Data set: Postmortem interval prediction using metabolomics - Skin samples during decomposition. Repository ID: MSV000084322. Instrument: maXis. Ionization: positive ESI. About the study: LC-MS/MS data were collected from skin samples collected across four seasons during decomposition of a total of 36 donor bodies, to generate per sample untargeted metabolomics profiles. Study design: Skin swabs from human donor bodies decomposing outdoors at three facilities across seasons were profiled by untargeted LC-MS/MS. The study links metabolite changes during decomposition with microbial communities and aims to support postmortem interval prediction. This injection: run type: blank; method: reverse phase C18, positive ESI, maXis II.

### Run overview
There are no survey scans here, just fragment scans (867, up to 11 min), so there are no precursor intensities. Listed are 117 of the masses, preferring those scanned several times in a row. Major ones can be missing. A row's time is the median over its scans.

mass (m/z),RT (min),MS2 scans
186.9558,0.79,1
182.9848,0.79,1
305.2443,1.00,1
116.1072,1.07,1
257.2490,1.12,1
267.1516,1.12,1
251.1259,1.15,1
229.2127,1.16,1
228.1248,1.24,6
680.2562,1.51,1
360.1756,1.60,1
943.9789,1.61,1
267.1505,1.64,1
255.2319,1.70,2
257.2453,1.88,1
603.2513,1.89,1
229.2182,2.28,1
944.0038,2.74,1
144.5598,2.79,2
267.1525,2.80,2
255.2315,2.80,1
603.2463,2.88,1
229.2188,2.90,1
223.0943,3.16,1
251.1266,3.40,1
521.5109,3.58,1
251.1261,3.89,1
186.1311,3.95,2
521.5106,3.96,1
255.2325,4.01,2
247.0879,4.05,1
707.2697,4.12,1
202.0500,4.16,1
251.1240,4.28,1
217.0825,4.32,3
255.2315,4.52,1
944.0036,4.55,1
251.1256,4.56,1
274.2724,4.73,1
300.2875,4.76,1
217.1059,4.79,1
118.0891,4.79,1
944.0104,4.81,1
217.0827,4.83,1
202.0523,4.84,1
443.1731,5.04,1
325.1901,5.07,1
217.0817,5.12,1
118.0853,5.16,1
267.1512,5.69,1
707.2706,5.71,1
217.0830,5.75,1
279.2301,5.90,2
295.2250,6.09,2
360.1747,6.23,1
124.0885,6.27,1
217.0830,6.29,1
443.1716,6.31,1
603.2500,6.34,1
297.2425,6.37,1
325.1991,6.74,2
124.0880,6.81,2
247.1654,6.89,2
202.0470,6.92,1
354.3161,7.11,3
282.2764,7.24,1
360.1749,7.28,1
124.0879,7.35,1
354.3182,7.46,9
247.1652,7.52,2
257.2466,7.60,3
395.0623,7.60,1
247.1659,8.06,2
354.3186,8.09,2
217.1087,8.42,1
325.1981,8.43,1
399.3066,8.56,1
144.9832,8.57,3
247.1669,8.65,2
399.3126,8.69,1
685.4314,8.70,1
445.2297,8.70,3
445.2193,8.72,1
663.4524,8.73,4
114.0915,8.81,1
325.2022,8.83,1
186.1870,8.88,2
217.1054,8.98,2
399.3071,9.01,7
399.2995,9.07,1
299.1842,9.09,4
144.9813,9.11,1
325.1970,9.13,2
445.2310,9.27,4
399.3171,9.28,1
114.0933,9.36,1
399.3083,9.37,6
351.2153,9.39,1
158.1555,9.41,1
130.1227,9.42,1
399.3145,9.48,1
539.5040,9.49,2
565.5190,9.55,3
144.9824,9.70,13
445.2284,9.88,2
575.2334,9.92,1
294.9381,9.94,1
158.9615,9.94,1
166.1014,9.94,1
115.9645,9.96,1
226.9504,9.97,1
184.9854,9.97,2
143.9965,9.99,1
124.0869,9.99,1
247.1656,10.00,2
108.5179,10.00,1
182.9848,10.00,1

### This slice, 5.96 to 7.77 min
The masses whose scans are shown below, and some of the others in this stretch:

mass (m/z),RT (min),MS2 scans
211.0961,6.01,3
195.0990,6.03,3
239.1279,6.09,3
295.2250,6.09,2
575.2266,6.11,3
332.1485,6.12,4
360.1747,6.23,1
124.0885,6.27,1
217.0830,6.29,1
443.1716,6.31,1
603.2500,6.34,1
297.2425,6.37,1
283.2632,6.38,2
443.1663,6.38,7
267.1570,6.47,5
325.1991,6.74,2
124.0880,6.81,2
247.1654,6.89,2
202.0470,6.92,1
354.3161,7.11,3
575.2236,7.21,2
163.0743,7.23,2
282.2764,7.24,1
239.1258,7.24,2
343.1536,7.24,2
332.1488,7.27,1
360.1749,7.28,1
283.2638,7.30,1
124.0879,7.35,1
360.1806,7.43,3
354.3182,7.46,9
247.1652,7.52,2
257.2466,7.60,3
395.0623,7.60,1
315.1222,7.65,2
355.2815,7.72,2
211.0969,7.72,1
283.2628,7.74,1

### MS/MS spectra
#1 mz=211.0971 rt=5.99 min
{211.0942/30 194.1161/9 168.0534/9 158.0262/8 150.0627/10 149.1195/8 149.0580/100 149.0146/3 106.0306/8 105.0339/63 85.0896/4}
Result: Composition C11H15O4+; not identified further. This scan alone may not settle the call. Some main peaks are unassigned, so the spectrum may be mixed.

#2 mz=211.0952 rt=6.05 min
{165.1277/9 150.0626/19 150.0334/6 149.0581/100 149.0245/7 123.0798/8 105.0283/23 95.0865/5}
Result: [M+H]+ of C11H14O4, probably 2-(2-Hydroxyethoxy)ethyl benzoate, O=C(OCCOCCO)c1ccccc1. Estimated probability 0.76. Class: Benzene and substituted derivatives. This scan alone may not settle the call.
Candidates for C11H14O4 [M+H]+, with the chance of each:
2-(2-Hydroxyethoxy)ethyl benzoate, O=C(OCCOCCO)c1ccccc1, p=0.76
other, p=0.24
Peak formulas, by exact mass:
149.0581 C9H9O2+ (piece *CCOC(=O)c1ccccc1)
149.0245 C8H5O3+
123.0798 C8H11O+
95.0865 C7H11+

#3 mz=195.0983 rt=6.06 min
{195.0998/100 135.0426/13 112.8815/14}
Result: Tentative composition C9H16NaO3+. May be an in-source fragment.

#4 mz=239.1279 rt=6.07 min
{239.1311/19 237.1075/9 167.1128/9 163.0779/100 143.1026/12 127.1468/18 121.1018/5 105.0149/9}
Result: Composition C13H19O4+; not identified further. This scan alone may not settle the call. Some main peaks are unassigned, so the spectrum may be mixed.

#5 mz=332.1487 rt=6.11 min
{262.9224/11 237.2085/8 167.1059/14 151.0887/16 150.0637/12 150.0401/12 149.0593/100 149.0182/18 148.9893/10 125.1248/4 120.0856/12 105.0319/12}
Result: Composition C18H22NO5+; not identified further. This scan alone may not settle the call. Estimated probability 0.96.
Peak formulas, by exact mass:
167.1059 C10H15O2+
150.0401 C4H8NO5+
149.0593 C9H9O2+
105.0319 C7H5O+

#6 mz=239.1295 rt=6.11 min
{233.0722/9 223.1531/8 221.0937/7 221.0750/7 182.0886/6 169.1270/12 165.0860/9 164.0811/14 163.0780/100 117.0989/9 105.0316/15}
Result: Tentative composition C13H19O4+. This scan alone may not settle the call. Some main peaks are unassigned, so the spectrum may be mixed.

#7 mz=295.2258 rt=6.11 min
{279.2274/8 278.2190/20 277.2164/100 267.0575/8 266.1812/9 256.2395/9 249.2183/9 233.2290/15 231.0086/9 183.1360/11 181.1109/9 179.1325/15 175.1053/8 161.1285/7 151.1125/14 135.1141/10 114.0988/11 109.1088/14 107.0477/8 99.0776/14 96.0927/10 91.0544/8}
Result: Likely formula C18H30O3 ([M+H]+, ion C18H31O3+). Estimated probability 0.90.
Peak formulas, by exact mass:
277.2164 C18H29O2+
233.2290 C17H29+
151.1125 C10H15O+
107.0477 C7H7O+
91.0544 C7H7+

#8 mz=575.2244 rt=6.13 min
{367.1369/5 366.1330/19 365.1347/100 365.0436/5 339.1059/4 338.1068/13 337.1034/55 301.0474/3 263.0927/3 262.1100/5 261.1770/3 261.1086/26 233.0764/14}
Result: Likely formula C31H36O9 ([M+Na]+, ion C31H36NaO9+). Estimated probability 0.78.
Peak formulas, by exact mass:
337.1034 C18H18NaO5+
261.1086 C13H18NaO4+
233.0764 C11H14NaO4+

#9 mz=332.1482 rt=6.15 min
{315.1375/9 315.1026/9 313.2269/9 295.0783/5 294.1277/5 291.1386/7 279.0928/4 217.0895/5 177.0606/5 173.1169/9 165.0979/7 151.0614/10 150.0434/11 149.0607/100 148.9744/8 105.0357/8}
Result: Composition C18H22NO5+; not identified further. This scan alone may not settle the call. Estimated probability 0.96.
Peak formulas, by exact mass:
173.1169 C9H17O3+
151.0614 C5H11O5+
149.0607 C9H9O2+

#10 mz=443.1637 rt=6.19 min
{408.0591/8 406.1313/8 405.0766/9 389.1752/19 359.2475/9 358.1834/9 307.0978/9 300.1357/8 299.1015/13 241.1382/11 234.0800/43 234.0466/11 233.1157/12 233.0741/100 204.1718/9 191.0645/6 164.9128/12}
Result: Tentative composition C22H28NaO8+. This ion alone may not settle the call. Some main peaks are unassigned, so the spectrum may be mixed.

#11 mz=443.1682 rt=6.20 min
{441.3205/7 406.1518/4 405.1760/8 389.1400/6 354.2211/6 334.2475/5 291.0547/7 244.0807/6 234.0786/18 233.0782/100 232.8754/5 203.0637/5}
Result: Tentatively 2-(2-Hydroxyethoxy)ethyl benzoate, O=C(OCCOCCO)c1ccccc1 (C11H14O4, [2M+Na]+). Estimated probability 0.70. Class: Benzene and substituted derivatives. This ion alone may not settle the call.
Peak formulas, by exact mass:
233.0782 C11H14NaO4+

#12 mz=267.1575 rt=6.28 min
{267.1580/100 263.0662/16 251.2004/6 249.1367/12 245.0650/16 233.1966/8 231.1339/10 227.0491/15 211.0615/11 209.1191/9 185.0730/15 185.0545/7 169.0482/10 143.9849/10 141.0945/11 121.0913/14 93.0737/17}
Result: Tentative composition C15H23O4+. This scan alone may not settle the call.

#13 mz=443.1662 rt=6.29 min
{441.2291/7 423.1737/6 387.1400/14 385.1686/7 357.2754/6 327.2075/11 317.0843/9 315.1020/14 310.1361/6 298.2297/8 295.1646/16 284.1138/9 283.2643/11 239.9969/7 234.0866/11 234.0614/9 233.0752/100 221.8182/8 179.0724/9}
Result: Tentative composition C22H28NaO8+. This ion alone may not settle the call. Some main peaks are unassigned, so the spectrum may be mixed.

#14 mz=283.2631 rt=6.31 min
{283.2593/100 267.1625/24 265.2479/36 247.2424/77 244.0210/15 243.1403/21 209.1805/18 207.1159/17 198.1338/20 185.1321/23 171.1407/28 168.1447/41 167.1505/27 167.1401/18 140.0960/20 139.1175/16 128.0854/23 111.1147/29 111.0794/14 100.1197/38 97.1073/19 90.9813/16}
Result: Precursor loses 2 H2O to 247.2424. Formula: undetermined. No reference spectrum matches.

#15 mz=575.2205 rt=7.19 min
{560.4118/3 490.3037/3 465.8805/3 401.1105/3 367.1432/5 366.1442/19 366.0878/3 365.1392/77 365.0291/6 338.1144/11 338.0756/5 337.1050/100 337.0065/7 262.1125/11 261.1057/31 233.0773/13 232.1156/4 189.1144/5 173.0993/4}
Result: Likely formula C31H36O9 ([M+Na]+, ion C31H36NaO9+). Estimated probability 0.78.
Peak formulas, by exact mass:
233.0773 C11H14NaO4+
189.1144 C9H17O4+

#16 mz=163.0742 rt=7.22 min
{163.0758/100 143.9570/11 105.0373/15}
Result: Composition C10H11O2+; not identified further. This scan alone may not settle the call.

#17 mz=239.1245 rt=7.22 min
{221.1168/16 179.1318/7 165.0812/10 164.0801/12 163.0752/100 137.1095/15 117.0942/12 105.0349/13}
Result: Likely formula C13H18O4 ([M+H]+, ion C13H19O4+). Estimated probability 0.84. Class: Benzene and substituted derivatives. This scan alone may not settle the call.
Candidates for C13H18O4 [M+H]+, with the chance of each:
1-(2-hydroxypropoxy)propan-2-yl benzoate, CC(O)COCC(C)OC(=O)c1ccccc1, p=0.29
3-(3-hydroxypropoxy)propyl benzoate, O=C(OCCCOCCCO)c1ccccc1, p=0.10
2-(2-hydroxypropoxy)propyl benzoate, CC(O)COC(C)COC(=O)c1ccccc1, p=0.05
1-(1-hydroxypropan-2-yloxy)propan-2-yl benzoate, CC(CO)OCC(C)OC(=O)c1ccccc1, p=0.05
2-(1-hydroxypropan-2-yloxy)propyl benzoate, CC(CO)OC(C)COC(=O)c1ccccc1, p=0.03
other, p=0.48
Peak formulas, by exact mass:
221.1168 C13H17O3+
163.0752 C10H11O2+
105.0349 C7H5O+

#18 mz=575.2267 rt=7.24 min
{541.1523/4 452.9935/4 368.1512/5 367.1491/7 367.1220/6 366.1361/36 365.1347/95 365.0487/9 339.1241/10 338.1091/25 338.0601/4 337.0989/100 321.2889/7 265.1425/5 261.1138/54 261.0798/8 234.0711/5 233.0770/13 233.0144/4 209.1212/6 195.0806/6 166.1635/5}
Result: Likely formula C31H36O9 ([M+Na]+, ion C31H36NaO9+). This scan alone may not settle the call. Estimated probability 0.73.
Peak formulas, by exact mass:
367.1491 C20H24NaO5+
261.1138 C15H17O4+
233.0770 C11H14NaO4+
195.0806 C14H11O+

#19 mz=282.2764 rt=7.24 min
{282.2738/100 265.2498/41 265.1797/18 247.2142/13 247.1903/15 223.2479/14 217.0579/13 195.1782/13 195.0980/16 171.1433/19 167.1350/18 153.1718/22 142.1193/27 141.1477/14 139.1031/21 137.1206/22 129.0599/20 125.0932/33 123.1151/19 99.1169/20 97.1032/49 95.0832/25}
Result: Precursor loses NH3 to 265.2498. By mass alone: 99.1169 C7H15+. Formula: undetermined. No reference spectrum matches.

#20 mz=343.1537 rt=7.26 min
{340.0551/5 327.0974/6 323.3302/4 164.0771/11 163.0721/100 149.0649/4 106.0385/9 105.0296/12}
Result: Composition C20H23O5+; not identified further. This scan alone may not settle the call. Some main peaks are unassigned, so the spectrum may be mixed.

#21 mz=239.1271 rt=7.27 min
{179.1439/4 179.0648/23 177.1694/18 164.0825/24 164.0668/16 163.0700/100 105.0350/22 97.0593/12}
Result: Composition C13H19O4+; not identified further. This scan alone may not settle the call. Some main peaks are unassigned, so the spectrum may be mixed.

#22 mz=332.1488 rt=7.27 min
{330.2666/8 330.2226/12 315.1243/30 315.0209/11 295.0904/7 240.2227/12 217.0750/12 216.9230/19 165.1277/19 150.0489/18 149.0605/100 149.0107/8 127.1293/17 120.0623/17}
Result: Tentative composition C18H22NO5+. Estimated probability 0.55.
Peak formulas, by exact mass:
315.1243 C18H19O5+
165.1277 C11H17O+
149.0605 C9H9O2+

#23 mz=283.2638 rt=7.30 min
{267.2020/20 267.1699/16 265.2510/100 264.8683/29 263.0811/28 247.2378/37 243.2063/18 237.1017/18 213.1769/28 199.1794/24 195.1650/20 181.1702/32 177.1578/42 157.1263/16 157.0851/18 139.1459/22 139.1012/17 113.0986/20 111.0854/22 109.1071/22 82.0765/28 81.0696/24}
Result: Tentatively the lipid FA 18:1 (C18H34O2, [M+H]+). Some main peaks are unassigned, so the spectrum may be mixed.

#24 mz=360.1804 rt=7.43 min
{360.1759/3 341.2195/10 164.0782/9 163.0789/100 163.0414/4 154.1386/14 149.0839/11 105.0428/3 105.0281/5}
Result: Composition C20H26NO5+; not identified further. This scan alone may not settle the call. Some main peaks are unassigned, so the spectrum may be mixed.

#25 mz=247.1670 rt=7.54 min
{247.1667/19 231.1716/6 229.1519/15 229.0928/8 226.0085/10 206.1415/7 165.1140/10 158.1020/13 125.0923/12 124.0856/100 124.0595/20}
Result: Composition C12H19N6+; not identified further. This scan alone may not settle the call. Estimated probability 0.94.
Peak formulas, by exact mass:
247.1667 precursor
206.1415 C10H16N5+
165.1140 C8H13N4+
124.0856 C6H10N3+

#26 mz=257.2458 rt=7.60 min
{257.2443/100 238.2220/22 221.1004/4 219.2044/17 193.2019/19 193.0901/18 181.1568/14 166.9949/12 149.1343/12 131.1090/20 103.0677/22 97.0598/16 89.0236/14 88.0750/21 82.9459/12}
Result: Formula: undetermined. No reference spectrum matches.

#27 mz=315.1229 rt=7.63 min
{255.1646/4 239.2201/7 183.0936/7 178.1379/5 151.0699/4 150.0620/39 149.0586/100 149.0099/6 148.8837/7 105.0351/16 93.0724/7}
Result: [M+H]+ of C18H18O5, probably Diethylene glycol dibenzoate, O=C(OCCOCCOC(=O)c1ccccc1)c1ccccc1. This scan alone may not settle the call. Estimated probability 0.86.
Candidates for C18H18O5 [M+H]+, with the chance of each:
Diethylene glycol dibenzoate, O=C(OCCOCCOC(=O)c1ccccc1)c1ccccc1, p=0.86
other, p=0.14
Peak formulas, by exact mass:
149.0586 C9H9O2+ (piece *CCOC(=O)c1ccccc1)
105.0351 C7H5O+ benzoyl

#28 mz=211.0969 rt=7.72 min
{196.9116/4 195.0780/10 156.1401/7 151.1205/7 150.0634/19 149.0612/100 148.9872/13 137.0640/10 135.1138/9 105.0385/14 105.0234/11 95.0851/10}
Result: [M+H]+ of C11H14O4, probably 2-(2-Hydroxyethoxy)ethyl benzoate, O=C(OCCOCCO)c1ccccc1. Estimated probability 0.74. Class: Benzene and substituted derivatives. This scan alone may not settle the call.
Candidates for C11H14O4 [M+H]+, with the chance of each:
2-(2-Hydroxyethoxy)ethyl benzoate, O=C(OCCOCCO)c1ccccc1, p=0.74
other, p=0.26
Peak formulas, by exact mass:
149.0612 C9H9O2+ (piece *CCOC(=O)c1ccccc1)
95.0851 C7H11+

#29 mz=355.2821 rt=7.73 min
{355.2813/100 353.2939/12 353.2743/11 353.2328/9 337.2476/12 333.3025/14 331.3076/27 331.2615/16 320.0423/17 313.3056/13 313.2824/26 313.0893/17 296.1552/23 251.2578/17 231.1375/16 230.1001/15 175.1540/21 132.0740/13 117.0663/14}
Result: Tentative composition C21H39O4+. This scan alone may not settle the call.

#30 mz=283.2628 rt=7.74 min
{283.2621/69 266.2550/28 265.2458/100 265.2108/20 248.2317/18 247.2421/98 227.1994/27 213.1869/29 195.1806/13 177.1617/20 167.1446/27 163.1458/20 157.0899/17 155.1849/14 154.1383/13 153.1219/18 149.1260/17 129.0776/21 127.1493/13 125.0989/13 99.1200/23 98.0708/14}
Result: Composition C18H35O2+; not identified further. Some main peaks are unassigned, so the spectrum may be mixed.

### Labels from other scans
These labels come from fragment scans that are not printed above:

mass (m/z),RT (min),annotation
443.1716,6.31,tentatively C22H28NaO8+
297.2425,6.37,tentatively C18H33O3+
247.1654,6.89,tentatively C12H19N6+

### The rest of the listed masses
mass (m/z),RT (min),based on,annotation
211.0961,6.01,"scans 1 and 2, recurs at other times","likely 2-(2-Hydroxyethoxy)ethyl benzoate, C11H14O4 [M+H]+, usually a lab contaminant (perhaps background, or a peak's tail)"
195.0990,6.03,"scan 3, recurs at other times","tentatively C9H16NaO3+ (perhaps background, or a peak's tail)"
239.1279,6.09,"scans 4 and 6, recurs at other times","probably C13H19O4+ (the spectrum may be mixed) (perhaps background, or a peak's tail)"
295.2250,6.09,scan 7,probably C18H30O3 [M+H]+
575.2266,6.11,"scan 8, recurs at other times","probably C31H36O9 [M+Na]+ (perhaps background, or a peak's tail)"
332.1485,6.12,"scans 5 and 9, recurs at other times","probably C18H22NO5+ (perhaps background, or a peak's tail)"
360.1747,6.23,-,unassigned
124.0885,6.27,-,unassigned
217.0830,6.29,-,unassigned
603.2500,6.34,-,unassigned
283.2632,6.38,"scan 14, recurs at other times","unassigned (perhaps background, or a peak's tail)"
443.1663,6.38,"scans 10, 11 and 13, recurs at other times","tentatively 2-(2-Hydroxyethoxy)ethyl benzoate, C11H14O4 [2M+Na]+, usually a lab contaminant (perhaps background, or a peak's tail)"
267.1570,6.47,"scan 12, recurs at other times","tentatively C15H23O4+ (perhaps background, or a peak's tail)"
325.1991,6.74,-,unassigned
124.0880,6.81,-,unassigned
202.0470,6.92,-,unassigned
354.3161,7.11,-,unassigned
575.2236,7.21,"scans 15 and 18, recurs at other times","probably C31H36O9 [M+Na]+ (perhaps background, or a peak's tail)"
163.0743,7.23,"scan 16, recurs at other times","probably C10H11O2+ (perhaps background, or a peak's tail)"
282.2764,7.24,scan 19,unassigned
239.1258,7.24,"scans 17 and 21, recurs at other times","probably C13H18O4 [M+H]+ (perhaps background, or a peak's tail)"
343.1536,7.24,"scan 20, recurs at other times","probably C20H23O5+ (the spectrum may be mixed) (perhaps background, or a peak's tail)"
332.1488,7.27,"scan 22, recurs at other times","tentatively C18H22NO5+ (perhaps background, or a peak's tail)"
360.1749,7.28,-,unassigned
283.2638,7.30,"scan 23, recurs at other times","tentatively FA 18:1, C18H34O2 [M+H]+ (the spectrum may be mixed) (perhaps background, or a peak's tail)"
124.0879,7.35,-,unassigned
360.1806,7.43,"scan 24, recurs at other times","probably C20H26NO5+ (the spectrum may be mixed) (perhaps background, or a peak's tail)"
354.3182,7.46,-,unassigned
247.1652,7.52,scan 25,probably C12H19N6+
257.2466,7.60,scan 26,unassigned
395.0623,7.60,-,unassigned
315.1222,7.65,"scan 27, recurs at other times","likely Diethylene glycol dibenzoate, C18H18O5 [M+H]+, usually a lab contaminant (perhaps background, or a peak's tail)"
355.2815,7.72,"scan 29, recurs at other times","tentatively C21H39O4+ (perhaps background, or a peak's tail)"
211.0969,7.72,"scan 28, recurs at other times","likely 2-(2-Hydroxyethoxy)ethyl benzoate, C11H14O4 [M+H]+, usually a lab contaminant (perhaps background, or a peak's tail)"
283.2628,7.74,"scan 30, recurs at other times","probably C18H35O2+ (the spectrum may be mixed) (perhaps background, or a peak's tail)"